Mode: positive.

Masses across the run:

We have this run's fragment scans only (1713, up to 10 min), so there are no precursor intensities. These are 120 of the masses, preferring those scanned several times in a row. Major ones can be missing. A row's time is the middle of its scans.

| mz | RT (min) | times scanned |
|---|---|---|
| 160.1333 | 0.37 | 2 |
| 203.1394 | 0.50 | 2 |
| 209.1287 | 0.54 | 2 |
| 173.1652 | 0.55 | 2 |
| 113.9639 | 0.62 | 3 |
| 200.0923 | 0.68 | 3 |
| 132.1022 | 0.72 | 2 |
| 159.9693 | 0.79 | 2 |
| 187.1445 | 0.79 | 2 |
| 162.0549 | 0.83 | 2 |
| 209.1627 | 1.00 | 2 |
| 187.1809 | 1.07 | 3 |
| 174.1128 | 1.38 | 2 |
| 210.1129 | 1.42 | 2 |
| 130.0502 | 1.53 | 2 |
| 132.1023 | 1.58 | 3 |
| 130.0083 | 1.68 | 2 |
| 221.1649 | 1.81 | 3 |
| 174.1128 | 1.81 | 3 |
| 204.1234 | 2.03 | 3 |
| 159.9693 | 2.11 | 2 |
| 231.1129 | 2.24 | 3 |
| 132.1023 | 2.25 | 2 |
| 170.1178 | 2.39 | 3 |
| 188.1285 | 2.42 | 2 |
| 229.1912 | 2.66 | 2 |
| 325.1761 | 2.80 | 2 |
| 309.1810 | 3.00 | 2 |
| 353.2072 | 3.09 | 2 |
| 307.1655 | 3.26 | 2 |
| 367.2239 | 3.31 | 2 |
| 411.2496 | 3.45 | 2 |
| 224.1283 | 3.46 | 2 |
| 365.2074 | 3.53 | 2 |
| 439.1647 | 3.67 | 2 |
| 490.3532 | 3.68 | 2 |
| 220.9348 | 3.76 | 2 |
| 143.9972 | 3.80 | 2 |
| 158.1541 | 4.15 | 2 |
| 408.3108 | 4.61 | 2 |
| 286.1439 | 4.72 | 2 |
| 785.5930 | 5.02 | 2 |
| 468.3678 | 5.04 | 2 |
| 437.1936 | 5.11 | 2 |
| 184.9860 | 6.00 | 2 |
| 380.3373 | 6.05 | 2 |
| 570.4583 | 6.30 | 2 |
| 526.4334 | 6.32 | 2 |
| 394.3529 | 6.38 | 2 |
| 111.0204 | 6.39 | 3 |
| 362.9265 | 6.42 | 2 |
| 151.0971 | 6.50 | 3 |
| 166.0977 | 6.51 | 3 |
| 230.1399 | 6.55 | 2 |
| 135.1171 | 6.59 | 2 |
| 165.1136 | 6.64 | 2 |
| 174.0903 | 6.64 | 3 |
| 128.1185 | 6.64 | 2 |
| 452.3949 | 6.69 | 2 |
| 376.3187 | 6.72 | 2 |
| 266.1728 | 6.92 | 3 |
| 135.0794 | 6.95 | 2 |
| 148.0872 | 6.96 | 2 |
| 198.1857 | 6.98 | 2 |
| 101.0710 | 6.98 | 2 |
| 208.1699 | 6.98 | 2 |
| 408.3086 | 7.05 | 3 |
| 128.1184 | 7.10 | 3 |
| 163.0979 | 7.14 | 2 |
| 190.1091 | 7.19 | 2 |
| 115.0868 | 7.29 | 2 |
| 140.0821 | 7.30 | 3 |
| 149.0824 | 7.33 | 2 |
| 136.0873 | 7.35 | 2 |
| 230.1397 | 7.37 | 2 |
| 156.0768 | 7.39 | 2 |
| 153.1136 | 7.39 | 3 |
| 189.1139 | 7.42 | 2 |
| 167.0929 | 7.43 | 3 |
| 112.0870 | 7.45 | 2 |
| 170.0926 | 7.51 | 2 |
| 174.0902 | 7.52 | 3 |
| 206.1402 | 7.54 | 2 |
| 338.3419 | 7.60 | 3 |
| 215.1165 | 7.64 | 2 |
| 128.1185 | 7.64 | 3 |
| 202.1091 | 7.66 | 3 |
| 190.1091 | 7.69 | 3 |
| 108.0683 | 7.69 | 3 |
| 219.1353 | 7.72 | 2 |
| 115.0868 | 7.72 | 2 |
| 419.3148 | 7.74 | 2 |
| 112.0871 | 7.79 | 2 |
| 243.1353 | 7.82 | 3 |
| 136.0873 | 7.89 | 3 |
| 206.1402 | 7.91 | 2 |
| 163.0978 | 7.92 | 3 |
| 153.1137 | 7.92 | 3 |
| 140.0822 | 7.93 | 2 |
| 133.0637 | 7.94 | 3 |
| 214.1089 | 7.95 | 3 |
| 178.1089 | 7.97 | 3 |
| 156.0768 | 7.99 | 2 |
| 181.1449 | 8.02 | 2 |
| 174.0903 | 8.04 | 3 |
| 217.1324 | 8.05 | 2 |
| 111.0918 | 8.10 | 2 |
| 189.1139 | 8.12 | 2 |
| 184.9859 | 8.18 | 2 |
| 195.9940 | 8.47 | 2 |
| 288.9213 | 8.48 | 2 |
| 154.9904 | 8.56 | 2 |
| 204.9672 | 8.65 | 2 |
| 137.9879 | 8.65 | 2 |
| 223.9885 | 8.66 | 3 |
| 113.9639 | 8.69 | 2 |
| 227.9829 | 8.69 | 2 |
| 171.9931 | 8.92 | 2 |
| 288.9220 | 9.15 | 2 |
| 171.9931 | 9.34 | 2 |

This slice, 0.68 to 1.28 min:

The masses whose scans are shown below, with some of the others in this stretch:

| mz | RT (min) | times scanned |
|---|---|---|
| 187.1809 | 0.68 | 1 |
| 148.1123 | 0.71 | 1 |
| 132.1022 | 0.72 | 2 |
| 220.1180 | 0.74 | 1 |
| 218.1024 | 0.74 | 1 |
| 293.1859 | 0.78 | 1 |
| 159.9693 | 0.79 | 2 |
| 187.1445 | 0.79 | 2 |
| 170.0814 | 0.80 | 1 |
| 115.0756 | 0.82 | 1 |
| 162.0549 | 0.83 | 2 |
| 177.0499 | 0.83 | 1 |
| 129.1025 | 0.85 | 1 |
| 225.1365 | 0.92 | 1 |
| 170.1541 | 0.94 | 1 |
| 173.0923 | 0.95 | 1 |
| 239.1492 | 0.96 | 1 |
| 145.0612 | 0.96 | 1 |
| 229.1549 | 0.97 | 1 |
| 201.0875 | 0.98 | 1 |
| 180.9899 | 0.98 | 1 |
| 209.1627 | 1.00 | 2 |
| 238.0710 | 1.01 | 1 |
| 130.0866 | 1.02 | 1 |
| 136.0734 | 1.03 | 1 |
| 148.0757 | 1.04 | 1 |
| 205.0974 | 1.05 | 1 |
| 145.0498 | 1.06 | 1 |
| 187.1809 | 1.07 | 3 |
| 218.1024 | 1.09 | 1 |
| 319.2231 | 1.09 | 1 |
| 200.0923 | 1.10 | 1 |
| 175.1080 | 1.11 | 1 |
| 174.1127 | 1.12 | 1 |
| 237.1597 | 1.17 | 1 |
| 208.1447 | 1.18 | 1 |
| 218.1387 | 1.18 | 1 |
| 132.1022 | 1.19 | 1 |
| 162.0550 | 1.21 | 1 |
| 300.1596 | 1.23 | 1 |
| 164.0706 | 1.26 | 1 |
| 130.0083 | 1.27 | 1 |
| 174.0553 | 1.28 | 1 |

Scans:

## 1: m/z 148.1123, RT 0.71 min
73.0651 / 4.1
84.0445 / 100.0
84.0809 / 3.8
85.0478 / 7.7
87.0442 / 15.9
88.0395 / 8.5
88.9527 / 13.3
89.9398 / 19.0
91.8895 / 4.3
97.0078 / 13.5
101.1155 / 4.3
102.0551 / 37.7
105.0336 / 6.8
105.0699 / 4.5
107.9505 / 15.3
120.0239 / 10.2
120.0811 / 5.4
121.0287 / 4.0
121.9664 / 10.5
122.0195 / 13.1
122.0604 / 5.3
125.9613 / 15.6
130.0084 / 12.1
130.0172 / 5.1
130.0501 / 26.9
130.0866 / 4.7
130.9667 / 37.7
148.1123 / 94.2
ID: Ion formula probably C10H14N+. May be an in-source fragment. Some main peaks are unassigned, so the spectrum may be mixed.

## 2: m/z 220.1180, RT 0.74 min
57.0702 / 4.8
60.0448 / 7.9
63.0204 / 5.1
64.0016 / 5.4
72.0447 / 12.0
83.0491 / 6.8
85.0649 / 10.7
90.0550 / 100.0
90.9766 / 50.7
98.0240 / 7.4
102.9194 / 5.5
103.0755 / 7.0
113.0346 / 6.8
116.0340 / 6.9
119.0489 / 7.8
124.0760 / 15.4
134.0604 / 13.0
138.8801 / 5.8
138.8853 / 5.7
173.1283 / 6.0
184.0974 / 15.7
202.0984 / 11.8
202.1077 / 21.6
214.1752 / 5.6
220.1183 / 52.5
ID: [M+H]+ of C9H17NO5, probably pantothenic acid, CC(C)(CO)C(O)C(=O)NCCC(=O)O. Class: Organooxygen compounds.
Fragment ions: 57.0702 C4H9+; 60.0448 C2H6NO+; 72.0447 C3H6NO+; 83.0491 C5H7O+; 85.0649 C5H9O+; 90.0550 C3H8NO2+; 98.0240 C4H4NO2+; 103.0755 C5H11O2+ (piece *C(O)C(C)(C)CO); 116.0340 C4H6NO3+ (piece *C(=O)NCCC(=O)O); 119.0489 C8H7O+; 124.0760 C7H10NO+; 134.0604 C8H8NO+; 184.0974 C9H14NO3+ (loss of 2 H2O); 202.1077 C9H16NO4+ (loss of H2O); 220.1183 C9H18NO5+ precursor
Possible structures for C9H17NO5 [M+H]+ (probability): pantothenic acid, CC(C)(CO)C(O)C(=O)NCCC(=O)O: 0.83; not listed: 0.17

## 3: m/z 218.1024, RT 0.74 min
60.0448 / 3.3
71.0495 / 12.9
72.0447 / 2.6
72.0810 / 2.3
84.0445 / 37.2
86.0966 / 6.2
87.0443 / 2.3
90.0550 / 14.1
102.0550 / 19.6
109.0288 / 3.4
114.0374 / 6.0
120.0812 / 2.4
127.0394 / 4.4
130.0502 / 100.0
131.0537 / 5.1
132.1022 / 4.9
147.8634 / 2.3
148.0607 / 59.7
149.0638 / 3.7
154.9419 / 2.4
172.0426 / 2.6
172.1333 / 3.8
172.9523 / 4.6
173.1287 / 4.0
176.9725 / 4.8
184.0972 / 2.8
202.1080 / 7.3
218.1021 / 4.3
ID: C9H16NO5+; most likely C9H15NO5 as [M+H]+. No structure assigned. Class: Carboxylic acids and derivatives.
Fragment ions: 71.0495 C4H7O+; 84.0445 C4H6NO+; 86.0966 C5H12N+; 90.0550 C3H8NO2+; 102.0550 C4H8NO2+; 127.0394 C6H7O3+ (loss of C3H9NO2); 130.0502 C5H8NO3+ (loss of C4H8O2); 132.1022 C6H14NO2+ (loss of C3H2O3); 148.0607 C5H10NO4+ (loss of C4H6O); 218.1021 C9H16NO5+ precursor
Possible structures for C9H15NO5 [M+H]+ (probability): 2-(butanoylamino)pentanedioic acid, CCCC(=O)NC(CCC(=O)O)C(=O)O: 0.42; not listed: 0.58

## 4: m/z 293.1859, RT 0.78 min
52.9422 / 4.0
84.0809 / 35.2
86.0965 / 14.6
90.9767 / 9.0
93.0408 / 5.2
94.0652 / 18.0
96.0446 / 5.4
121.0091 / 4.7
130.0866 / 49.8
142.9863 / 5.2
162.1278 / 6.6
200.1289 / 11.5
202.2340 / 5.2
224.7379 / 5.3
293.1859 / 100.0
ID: The ion is C16H25N2O3+. Class: Carboxylic acids and derivatives.
Fragment ions: 84.0809 C5H10N+; 86.0965 C5H12N+; 94.0652 C6H8N+; 96.0446 C5H6NO+; 130.0866 C6H12NO2+; 162.1278 C11H16N+; 200.1289 C10H18NO3+ (loss of C6H7N); 293.1859 C16H25N2O3+ precursor

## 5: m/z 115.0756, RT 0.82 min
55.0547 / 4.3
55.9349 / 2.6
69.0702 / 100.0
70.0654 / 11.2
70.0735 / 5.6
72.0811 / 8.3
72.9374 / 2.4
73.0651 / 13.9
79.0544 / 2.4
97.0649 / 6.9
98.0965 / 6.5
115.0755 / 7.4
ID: Losses from the precursor: C2H2O to 73.0651, CH2O2 to 69.0702. Low-mass fragments fit 97.0649 C6H9O+, 73.0651 C4H9O+, 70.0654 C4H8N+, 69.0702 C5H9+.

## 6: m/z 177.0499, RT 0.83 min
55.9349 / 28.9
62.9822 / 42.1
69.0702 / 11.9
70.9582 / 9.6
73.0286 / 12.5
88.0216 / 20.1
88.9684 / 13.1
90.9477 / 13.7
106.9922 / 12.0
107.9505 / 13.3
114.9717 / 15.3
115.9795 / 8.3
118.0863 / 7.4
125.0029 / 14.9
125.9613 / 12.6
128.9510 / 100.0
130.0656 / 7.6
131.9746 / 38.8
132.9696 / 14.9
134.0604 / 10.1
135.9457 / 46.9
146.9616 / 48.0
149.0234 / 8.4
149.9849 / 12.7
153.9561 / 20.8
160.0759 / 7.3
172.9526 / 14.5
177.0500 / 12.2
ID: Low-mass fragments fit 130.0656 C9H8N+, 73.0286 C3H5O2+.

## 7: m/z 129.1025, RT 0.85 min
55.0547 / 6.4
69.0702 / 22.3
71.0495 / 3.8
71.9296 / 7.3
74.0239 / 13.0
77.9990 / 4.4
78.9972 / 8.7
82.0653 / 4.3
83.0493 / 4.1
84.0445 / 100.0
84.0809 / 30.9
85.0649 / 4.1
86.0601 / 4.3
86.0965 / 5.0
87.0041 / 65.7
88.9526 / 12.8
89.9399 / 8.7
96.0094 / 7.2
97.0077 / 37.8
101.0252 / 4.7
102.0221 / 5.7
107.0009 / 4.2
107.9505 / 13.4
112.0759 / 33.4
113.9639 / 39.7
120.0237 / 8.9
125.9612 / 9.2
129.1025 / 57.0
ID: C6H13N2O+; most likely C6H12N2O as [M+H]+. No structure assigned.
Fragment ions: 55.0547 C4H7+ (loss of C2H6N2O); 69.0702 C5H9+ (loss of CH4N2O); 82.0653 C5H8N+ (loss of CH5NO); 83.0493 C5H7O+ (loss of CH6N2); 84.0445 C4H6NO+ (loss of C2H7N); 84.0809 C5H10N+ (loss of CH3NO); 85.0649 C5H9O+ (loss of CH4N2); 86.0601 C4H8NO+ (loss of C2H5N); 86.0965 C5H12N+ (loss of HNCO); 112.0759 C6H10NO+ (loss of NH3); 129.1025 C6H13N2O+ precursor

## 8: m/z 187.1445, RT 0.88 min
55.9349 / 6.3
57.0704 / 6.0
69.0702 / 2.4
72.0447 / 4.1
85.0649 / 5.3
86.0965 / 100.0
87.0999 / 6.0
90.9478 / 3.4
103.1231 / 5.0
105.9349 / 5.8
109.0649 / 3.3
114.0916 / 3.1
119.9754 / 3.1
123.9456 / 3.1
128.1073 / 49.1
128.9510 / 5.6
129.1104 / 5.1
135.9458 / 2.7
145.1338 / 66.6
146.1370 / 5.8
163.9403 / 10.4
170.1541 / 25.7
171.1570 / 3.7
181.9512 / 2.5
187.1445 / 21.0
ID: Level 2: N-(5-acetamidopentyl)acetamide | C9H18N2O2 | [M+H]+ | CC(=O)NCCCCCNC(C)=O Regioisomers cannot be ruled out by MS2.
Fragment ions: 69.0702 C5H9+; 72.0447 C3H6NO+; 86.0965 C5H12N+; 103.1231 C5H15N2+ (loss of C4H4O2); 114.0916 C6H12NO+ (piece *CCCCNC(C)=O); 128.1073 C7H14NO+ (piece *CCCCCNC(C)=O); 145.1338 C7H17N2O+ (loss of C2H2O); 187.1445 C9H19N2O2+ precursor

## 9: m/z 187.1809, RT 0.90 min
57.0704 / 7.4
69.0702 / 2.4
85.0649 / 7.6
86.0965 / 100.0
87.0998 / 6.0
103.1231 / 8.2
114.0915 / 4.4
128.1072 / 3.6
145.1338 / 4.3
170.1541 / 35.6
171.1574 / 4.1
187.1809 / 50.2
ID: C10H23N2O+; most likely C10H22N2O as [M+H]+. No structure assigned.
Fragment ions: 57.0704 C4H9+; 85.0649 C5H9O+; 86.0965 C5H12N+; 103.1231 C5H15N2+ (loss of C5H8O); 114.0915 C6H12NO+ (loss of C4H11N); 145.1338 C7H17N2O+ (loss of C3H6); 170.1541 C10H20NO+ (loss of NH3); 187.1809 C10H23N2O+ precursor
Possible structures for C10H22N2O [M+H]+ (probability): C5:0 Cadaverine, CCCCC(=O)NCCCCCN (in silico): 0.06; N-(5-aminopentyl)-3-methylbutanamide, CC(C)CC(=O)NCCCCCN (in silico): 0.05; not listed: 0.89

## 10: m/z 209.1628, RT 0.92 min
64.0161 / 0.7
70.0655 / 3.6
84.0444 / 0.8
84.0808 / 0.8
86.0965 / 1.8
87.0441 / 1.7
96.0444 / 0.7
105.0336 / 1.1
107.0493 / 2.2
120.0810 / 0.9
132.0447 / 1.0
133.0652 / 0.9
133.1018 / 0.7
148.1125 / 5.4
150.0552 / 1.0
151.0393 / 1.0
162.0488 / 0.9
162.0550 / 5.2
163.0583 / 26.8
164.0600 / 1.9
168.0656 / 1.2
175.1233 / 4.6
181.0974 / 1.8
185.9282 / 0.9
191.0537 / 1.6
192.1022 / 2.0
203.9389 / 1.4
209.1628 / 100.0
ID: Comes out with scan 9, and the two masses fit one molecule, C10H22N2O, as [M+H]+ there and [M+Na]+ here. So this ion is probably C10H22N2NaO+.

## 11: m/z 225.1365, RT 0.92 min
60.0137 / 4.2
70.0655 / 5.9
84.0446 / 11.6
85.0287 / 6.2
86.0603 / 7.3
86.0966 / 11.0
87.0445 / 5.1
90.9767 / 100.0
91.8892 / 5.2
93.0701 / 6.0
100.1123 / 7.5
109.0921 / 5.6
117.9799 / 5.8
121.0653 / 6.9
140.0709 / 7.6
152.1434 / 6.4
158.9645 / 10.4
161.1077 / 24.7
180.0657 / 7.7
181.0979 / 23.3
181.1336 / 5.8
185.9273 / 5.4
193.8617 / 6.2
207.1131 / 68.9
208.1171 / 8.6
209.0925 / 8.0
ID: The ion is C10H22KN2O+. Another ion of the same compound would help confirm this. Some main peaks are unassigned, so the spectrum may be mixed.

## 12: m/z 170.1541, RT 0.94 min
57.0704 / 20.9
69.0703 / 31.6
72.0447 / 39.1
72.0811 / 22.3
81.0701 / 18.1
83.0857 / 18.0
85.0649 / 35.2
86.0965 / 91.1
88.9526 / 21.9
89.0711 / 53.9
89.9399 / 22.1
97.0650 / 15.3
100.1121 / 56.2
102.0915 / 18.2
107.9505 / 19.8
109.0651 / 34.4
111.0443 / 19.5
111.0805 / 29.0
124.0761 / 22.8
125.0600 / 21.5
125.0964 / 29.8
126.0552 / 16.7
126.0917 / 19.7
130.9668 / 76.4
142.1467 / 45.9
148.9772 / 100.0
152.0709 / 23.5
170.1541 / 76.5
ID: C10H20NO+; most likely C10H19NO as [M+H]+. No structure assigned.

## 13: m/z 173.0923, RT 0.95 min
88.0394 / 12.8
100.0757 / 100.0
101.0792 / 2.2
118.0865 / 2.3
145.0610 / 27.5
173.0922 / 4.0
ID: Ion formula probably C7H13N2O3+. Another ion of the same compound would help confirm this.
Fragment ions: 88.0394 C3H6NO2+ (loss of C4H7NO); 100.0757 C5H10NO+ (loss of C2H3NO2); 145.0610 C5H9N2O3+ (loss of C2H4); 173.0922 C7H13N2O3+ precursor

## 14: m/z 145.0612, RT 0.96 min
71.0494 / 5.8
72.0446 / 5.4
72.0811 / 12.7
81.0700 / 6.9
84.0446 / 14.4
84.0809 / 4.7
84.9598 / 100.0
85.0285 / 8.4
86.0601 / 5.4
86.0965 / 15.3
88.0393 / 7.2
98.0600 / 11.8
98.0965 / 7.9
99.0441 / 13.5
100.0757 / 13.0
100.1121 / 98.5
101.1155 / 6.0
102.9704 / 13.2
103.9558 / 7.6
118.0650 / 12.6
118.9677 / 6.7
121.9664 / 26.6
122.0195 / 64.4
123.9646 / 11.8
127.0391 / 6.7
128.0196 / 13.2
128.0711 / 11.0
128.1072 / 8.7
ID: Ion formula probably C5H9N2O3+. May be an in-source fragment. Some main peaks are unassigned, so the spectrum may be mixed.

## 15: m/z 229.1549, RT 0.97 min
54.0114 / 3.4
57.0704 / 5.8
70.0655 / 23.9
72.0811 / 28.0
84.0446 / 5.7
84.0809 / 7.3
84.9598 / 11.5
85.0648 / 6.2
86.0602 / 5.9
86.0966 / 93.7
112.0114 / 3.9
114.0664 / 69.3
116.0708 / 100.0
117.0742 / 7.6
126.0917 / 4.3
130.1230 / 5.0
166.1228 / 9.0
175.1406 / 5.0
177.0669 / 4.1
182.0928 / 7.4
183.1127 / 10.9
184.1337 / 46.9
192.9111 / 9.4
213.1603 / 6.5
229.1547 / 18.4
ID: C11H21N2O3+; most likely C11H20N2O3 as [M+H]+. No structure assigned.
Fragment ions: 57.0704 C4H9+; 70.0655 C4H8N+; 72.0811 C4H10N+; 84.0446 C4H6NO+; 84.0809 C5H10N+; 85.0648 C5H9O+; 86.0602 C4H8NO+; 86.0966 C5H12N+; 116.0708 C5H10NO2+; 126.0917 C7H12NO+; 130.1230 C7H16NO+ (loss of C4H5NO2); 166.1228 C10H16NO+ (loss of CH5NO2); 183.1127 C9H15N2O2+ (loss of C2H6O); 184.1337 C10H18NO2+ (loss of CH3NO); 229.1547 C11H21N2O3+ precursor
Possible structures for C11H20N2O3 [M+H]+ (probability): Leucylproline, CC(C)CC(N)C(=O)N1CCCC1C(=O)O: 0.22; H-Ile-Pro-OH, CCC(C)C(N)C(=O)N1CCCC1C(=O)O: 0.05; not listed: 0.73

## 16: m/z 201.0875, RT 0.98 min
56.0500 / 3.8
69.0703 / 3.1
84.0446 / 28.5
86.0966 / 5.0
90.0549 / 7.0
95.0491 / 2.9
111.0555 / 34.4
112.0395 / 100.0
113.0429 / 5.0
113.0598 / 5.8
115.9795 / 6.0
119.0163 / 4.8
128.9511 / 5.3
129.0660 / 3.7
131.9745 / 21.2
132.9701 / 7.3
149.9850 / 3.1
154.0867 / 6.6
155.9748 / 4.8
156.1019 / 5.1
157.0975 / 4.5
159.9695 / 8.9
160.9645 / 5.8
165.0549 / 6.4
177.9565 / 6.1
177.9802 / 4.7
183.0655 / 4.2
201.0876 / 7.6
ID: Ion formula probably C8H13N2O4+. The call may need more than this one scan.
Fragment ions: 84.0446 C4H6NO+; 86.0966 C5H12N+; 90.0549 C3H8NO2+; 111.0555 C5H7N2O+ (loss of C3H6O3); 112.0395 C5H6NO2+ (loss of C3H7NO2); 157.0975 C7H13N2O2+ (loss of CO2); 201.0876 C8H13N2O4+ precursor

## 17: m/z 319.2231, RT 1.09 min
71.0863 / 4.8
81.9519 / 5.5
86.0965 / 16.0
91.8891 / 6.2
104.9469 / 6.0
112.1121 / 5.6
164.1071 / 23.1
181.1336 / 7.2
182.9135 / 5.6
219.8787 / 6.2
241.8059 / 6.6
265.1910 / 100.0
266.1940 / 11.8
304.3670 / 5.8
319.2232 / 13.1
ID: Losses from the precursor: 3 H2O to 265.1910. Low-mass fragments fit 112.1121 C7H14N+, 86.0965 C5H12N+. Often a marker: 86.0965 (leucine or isoleucine immonium); isomers are possible. Candidate ion formulas, none certain: C15H31N2O5+, score 0.42.

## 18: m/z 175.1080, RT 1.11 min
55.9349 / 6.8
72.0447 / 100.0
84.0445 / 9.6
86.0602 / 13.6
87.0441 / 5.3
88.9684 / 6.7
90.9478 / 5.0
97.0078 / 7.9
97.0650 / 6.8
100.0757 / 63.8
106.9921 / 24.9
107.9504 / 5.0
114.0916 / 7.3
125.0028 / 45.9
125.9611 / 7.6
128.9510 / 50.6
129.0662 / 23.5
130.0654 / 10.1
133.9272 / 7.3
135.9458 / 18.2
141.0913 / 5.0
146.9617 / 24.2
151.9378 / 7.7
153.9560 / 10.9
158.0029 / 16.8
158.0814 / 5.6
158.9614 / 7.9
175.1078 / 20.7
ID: Ion formula probably C7H15N2O3+. Another ion of the same compound would help confirm this.

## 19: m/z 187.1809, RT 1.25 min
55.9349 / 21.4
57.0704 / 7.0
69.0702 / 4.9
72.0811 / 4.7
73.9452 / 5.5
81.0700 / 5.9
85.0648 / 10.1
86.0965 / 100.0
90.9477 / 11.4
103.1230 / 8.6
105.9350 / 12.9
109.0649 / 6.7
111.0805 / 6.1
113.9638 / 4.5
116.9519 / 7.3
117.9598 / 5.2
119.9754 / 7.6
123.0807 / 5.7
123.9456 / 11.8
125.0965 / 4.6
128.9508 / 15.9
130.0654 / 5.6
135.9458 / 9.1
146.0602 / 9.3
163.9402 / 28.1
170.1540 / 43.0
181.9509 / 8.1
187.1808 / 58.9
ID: C10H23N2O+; most likely C10H22N2O as [M+H]+. No structure assigned.
Fragment ions: 57.0704 C4H9+; 69.0702 C5H9+; 72.0811 C4H10N+; 81.0700 C6H9+; 85.0648 C5H9O+; 86.0965 C5H12N+; 103.1230 C5H15N2+ (loss of C5H8O); 170.1540 C10H20NO+ (loss of NH3); 187.1808 C10H23N2O+ precursor

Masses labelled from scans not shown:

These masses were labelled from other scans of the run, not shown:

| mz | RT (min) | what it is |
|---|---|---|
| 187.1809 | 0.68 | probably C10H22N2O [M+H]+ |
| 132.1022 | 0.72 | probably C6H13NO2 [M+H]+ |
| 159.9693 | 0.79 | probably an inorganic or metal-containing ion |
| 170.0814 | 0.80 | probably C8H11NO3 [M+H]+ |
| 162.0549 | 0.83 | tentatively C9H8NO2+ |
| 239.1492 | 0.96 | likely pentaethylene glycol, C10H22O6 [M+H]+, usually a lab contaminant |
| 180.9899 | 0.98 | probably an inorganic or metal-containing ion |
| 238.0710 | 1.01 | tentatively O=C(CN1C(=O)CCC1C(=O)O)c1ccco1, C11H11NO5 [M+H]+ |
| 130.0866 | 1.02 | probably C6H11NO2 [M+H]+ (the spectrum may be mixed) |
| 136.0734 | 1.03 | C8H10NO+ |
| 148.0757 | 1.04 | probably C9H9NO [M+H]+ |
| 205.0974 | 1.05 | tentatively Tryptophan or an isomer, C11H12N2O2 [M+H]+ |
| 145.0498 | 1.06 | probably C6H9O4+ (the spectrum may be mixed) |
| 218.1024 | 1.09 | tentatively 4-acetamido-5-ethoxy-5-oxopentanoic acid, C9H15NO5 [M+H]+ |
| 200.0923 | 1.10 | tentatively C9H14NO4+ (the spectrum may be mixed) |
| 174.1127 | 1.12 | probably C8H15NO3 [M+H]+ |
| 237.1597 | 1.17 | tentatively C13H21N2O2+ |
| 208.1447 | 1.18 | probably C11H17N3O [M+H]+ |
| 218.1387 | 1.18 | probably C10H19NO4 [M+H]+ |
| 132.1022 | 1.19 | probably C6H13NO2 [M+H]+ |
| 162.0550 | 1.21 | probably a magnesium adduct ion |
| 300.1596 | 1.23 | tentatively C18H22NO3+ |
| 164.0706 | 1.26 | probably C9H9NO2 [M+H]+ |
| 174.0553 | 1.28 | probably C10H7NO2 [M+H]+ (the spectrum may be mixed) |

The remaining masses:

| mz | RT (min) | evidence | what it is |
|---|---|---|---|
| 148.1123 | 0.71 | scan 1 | tentatively C10H14N+ (the spectrum may be mixed) |
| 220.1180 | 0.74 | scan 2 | likely pantothenic acid, C9H17NO5 [M+H]+ |
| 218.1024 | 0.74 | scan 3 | probably C9H15NO5 [M+H]+ |
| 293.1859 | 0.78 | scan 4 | C16H25N2O3+ |
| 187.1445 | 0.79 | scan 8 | putatively N-(5-acetamidopentyl)acetamide, C9H18N2O2 [M+H]+ |
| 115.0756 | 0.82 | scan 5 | unknown |
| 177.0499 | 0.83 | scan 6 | unknown |
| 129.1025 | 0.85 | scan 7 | probably C6H12N2O [M+H]+ |
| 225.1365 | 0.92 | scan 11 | probably C10H22KN2O+ (the spectrum may be mixed) |
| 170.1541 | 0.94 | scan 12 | probably C10H19NO [M+H]+ |
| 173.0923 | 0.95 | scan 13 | tentatively C7H13N2O3+ |
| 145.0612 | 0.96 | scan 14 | tentatively C5H9N2O3+ (the spectrum may be mixed) |
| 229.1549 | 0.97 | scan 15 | probably C11H20N2O3 [M+H]+ |
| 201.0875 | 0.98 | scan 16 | tentatively C8H13N2O4+ |
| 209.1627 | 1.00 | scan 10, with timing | probably [M+Na]+ of the molecule that gives 187.1809 (C10H22N2O) |
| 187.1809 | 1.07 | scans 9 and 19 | probably C10H22N2O [M+H]+ |
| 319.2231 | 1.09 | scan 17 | unknown |
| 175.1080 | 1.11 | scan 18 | tentatively C7H15N2O3+ |
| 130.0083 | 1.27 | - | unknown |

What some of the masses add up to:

- At 1.07 min, 2 masses probably come from one molecule, C10H22N2O: 187.1809 [M+H]+ and 209.1627 [M+Na]+.